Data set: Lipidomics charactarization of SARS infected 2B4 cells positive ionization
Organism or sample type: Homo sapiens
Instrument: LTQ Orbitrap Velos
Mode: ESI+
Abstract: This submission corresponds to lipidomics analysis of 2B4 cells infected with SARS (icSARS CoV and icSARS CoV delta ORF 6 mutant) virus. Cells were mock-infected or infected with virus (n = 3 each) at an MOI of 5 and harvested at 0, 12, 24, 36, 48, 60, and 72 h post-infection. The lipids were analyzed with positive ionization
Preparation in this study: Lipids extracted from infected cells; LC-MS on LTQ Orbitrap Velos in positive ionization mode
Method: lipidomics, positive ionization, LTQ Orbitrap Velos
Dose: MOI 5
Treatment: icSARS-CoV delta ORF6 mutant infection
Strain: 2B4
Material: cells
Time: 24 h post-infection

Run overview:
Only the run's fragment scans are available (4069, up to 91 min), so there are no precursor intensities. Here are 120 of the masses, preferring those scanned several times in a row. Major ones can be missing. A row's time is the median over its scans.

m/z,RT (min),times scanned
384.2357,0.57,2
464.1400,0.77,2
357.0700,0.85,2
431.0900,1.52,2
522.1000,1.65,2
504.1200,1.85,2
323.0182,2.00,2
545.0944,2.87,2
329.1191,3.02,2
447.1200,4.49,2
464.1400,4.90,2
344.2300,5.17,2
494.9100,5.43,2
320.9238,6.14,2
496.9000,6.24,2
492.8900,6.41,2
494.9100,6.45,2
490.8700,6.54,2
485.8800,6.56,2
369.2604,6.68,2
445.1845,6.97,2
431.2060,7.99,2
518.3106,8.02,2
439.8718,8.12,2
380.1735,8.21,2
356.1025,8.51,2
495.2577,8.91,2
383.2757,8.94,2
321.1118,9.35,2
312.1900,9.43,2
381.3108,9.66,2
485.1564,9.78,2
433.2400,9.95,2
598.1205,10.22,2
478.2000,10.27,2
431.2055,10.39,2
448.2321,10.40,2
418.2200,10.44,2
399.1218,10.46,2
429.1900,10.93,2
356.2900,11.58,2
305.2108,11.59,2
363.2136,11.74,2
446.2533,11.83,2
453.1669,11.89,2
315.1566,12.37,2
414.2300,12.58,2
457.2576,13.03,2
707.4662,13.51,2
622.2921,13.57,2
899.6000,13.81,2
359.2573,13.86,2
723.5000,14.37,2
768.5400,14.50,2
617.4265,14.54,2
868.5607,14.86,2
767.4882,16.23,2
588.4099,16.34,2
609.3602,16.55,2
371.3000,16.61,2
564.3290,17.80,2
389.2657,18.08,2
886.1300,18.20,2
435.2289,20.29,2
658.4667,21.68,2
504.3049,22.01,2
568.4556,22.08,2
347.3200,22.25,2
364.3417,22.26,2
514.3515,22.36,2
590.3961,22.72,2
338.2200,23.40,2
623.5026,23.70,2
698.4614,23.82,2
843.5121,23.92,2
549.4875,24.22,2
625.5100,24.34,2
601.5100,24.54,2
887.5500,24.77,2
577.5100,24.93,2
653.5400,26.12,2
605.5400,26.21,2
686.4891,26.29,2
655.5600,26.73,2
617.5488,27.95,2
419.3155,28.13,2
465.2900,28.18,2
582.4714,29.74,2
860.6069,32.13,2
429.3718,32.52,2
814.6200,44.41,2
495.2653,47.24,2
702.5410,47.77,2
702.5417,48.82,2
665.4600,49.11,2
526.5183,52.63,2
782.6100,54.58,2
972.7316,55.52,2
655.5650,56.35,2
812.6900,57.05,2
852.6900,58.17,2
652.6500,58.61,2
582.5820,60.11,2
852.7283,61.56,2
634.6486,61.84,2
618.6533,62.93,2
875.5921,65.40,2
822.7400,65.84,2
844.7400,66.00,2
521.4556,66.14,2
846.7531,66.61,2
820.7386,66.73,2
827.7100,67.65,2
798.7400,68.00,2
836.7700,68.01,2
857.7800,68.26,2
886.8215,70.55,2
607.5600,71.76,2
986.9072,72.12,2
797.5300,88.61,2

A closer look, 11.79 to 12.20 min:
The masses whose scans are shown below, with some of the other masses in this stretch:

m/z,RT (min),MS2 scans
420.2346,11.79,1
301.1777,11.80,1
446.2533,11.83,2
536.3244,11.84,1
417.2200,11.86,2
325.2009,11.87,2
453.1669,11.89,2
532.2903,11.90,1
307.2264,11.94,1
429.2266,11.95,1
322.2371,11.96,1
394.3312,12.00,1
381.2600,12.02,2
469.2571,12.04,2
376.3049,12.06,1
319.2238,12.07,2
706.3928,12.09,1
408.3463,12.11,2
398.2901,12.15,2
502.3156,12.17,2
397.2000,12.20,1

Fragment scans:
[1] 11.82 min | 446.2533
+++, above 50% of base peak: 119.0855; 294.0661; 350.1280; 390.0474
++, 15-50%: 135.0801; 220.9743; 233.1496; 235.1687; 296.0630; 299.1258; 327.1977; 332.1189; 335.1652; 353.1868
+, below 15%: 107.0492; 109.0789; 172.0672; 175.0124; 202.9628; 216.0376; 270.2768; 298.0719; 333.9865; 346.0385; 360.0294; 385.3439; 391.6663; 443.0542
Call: Best ion formula, uncertain: C25H36NO6+. A better scan would help confirm this.

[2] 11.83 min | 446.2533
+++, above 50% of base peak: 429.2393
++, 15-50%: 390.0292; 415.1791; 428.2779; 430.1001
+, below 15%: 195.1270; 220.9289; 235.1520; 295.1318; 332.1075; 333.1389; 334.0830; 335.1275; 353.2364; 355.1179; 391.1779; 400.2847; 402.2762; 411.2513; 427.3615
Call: Best ion formula, uncertain: C25H36NO6+. A better scan would help confirm this. Much of the strong signal is not assigned to this ion.

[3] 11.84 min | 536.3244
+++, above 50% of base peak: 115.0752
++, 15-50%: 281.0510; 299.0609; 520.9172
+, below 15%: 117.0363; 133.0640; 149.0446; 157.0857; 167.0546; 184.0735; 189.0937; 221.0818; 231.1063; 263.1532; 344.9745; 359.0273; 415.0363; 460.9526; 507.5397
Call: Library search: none. No formula scored well. Small ions: 149.0446 C5H9O5+, 115.0752 C6H11O2+.

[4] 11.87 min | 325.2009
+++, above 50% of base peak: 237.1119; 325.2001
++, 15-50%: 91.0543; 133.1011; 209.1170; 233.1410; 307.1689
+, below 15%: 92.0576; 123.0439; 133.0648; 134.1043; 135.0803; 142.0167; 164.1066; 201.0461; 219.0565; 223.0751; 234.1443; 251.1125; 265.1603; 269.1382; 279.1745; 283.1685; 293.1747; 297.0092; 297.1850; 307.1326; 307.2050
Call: C18H29O5+; most likely C18H28O5 as [M+H]+. No structure assigned. A better scan would help confirm this.
Peaks:
m/z 325.2001 C18H29O5+ (precursor)
m/z 293.1747 C17H25O4+ (loss of CH4O)
m/z 269.1382 C14H21O5+ (loss of C4H8)
m/z 237.1119 C13H17O4+ (loss of C5H12O)
m/z 209.1170 C12H17O3+ (loss of C6H12O2)
m/z 135.0803 C9H11O+ (loss of C9H18O4)
m/z 133.1011 C10H13+ (loss of C8H16O5)
m/z 133.0648 C9H9O+ (loss of C9H20O4)
m/z 123.0439 C7H7O2+
m/z 91.0543 C7H7+

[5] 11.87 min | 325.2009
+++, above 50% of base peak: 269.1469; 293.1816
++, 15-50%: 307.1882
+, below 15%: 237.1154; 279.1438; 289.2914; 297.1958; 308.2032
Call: Best ion formula, uncertain: C18H29O5+. A better scan would help confirm this. Much of the strong signal is not assigned to this ion.

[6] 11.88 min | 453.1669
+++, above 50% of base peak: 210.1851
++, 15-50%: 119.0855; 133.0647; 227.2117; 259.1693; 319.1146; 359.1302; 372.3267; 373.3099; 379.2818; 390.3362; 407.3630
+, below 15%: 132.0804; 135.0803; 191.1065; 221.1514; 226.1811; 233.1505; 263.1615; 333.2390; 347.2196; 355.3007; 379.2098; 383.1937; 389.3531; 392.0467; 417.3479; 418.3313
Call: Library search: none. No formula scored well. Small ions: 135.0803 C9H11O+, 132.0804 C9H10N+, 119.0855 C9H11+.

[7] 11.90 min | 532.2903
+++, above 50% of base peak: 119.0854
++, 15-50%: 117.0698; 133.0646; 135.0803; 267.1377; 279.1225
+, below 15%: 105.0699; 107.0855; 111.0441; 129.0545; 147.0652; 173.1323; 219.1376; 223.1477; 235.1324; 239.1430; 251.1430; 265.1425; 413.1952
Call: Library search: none. Tentative formulas, best first: C29H42NO8+, score 0.82. If right, neutral C29H38O8, [M+NH4]+. If C29H42NO8+: assigned ions: 413.1952 C24H29O6+, 279.1225 C15H19O5+, 267.1377 C18H19O2+, 251.1430 C18H19O+, 239.1430 C17H19O+, 223.1477 C17H19+, 219.1376 C14H19O2+, 147.0652 C6H11O4+, 135.0803 C9H11O+, 133.0646 C9H9O+, 129.0545 C6H9O3+, 119.0854 C9H11+, 117.0698 C9H9+, 111.0441 C6H7O2+.

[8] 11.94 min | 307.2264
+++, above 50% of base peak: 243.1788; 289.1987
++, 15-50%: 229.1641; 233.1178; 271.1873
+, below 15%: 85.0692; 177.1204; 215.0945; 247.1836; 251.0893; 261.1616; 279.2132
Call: Ion formula C19H31O3+; adduct and structure open. A better scan would help confirm this. Much of the strong signal is not assigned to this ion.

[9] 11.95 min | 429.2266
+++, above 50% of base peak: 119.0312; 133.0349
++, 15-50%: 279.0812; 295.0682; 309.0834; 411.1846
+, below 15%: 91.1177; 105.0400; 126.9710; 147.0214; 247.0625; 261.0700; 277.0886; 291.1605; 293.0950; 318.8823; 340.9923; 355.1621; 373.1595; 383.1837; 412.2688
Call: Best ion formula, uncertain: C25H33O6+. This ion alone may not settle the call. Much of the strong signal is not assigned to this ion.

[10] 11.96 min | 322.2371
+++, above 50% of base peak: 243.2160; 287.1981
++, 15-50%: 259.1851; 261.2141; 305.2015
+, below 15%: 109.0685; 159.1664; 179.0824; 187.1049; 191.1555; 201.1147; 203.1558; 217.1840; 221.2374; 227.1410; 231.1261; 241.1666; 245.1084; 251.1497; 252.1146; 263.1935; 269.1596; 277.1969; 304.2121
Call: Best ion formula, uncertain: C19H32NO3+.

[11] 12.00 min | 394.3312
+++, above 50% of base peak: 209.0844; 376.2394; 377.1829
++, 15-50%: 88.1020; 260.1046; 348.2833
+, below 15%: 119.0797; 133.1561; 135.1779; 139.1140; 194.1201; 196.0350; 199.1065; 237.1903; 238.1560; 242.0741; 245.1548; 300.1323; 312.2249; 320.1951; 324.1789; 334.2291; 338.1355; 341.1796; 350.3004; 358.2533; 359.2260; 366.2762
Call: Best ion formula, uncertain: C24H44NO3+. Much of the strong signal is not assigned to this ion.

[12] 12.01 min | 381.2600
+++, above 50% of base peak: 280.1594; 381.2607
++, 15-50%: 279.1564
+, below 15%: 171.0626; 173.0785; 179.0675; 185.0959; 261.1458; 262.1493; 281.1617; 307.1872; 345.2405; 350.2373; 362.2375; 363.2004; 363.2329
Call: Best ion formula, uncertain: C20H38NaO5+. This ion alone may not settle the call.

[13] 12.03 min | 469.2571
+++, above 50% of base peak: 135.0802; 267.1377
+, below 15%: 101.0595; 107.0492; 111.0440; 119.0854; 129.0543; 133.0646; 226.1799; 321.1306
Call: Best ion formula, uncertain: C28H37O6+. A better scan would help confirm this.
Peaks:
m/z 267.1377 C18H19O2+
m/z 135.0802 C9H11O+
m/z 119.0854 C9H11+
m/z 111.0440 C6H7O2+
m/z 107.0492 C7H7O+

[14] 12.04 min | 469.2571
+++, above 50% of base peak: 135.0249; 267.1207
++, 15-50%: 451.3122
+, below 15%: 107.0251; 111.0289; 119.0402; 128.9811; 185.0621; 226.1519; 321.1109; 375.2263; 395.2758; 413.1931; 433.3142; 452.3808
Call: Best ion formula, uncertain: C28H37O6+. A better scan would help confirm this. Much of the strong signal is not assigned to this ion.

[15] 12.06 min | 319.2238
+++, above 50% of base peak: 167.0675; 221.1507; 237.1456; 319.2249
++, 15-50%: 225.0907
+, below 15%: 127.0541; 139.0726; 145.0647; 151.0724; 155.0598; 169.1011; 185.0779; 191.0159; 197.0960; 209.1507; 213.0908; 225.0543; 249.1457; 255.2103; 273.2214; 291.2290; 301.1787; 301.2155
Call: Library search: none. No formula scored well.

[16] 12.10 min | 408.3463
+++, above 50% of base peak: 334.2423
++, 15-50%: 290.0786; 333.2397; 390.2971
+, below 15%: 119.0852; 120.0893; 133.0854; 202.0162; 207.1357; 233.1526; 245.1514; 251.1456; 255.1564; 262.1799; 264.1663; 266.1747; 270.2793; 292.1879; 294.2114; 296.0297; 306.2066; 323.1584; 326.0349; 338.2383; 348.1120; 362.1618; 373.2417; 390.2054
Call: Best ion formula, uncertain: C25H46NO3+.

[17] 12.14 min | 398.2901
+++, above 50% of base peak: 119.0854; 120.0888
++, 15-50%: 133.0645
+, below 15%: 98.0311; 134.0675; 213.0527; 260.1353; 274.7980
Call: Best ion formula, uncertain: C22H40NO5+. A better scan would help confirm this.
Peaks:
m/z 133.0645 C9H9O+
m/z 119.0854 C9H11+

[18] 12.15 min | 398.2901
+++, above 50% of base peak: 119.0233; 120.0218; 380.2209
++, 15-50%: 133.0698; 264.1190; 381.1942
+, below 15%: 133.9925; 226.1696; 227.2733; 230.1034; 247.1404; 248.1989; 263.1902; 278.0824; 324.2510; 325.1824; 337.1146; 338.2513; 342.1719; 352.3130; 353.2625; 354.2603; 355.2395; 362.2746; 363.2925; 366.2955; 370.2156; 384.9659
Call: Best ion formula, uncertain: C22H40NO5+. A better scan would help confirm this. Much of the strong signal is not assigned to this ion.

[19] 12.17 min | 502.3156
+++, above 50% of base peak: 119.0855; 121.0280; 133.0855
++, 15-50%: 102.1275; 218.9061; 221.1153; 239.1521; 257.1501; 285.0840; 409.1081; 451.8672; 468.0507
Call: Best ion formula, uncertain: C29H44NO6+. A better scan would help confirm this.
Peaks:
m/z 239.1521 C13H21NO3+•
m/z 121.0280 C7H5O2+
m/z 119.0855 C9H11+
m/z 102.1275 C6H16N+

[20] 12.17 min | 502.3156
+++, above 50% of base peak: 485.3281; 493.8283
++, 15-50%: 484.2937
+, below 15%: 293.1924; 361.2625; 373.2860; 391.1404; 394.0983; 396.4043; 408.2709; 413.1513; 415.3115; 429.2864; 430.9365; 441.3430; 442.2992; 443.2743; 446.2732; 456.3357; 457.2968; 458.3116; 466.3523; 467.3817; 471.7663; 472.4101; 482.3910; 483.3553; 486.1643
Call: Best ion formula, uncertain: C29H44NO6+. A better scan would help confirm this. Much of the strong signal is not assigned to this ion.

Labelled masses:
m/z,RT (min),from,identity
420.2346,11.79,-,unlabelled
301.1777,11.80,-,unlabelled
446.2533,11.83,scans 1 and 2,tentatively C25H36NO6+
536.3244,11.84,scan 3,unlabelled
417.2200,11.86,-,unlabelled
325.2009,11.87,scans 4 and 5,probably C18H28O5 [M+H]+
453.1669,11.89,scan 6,unlabelled
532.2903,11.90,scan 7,unlabelled
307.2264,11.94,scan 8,probably C19H31O3+ (the spectrum may be mixed)
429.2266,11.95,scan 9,tentatively C25H33O6+ (the spectrum may be mixed)
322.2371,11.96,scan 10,tentatively C19H32NO3+
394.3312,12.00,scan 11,tentatively C24H44NO3+ (the spectrum may be mixed)
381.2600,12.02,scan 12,tentatively C20H38NaO5+
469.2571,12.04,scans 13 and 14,tentatively C28H37O6+
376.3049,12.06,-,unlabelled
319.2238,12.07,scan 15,unlabelled
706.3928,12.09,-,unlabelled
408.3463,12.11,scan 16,tentatively C25H46NO3+
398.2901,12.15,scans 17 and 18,tentatively C22H40NO5+
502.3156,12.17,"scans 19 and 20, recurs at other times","tentatively C29H44NO6+ (perhaps background, or a peak's tail)"
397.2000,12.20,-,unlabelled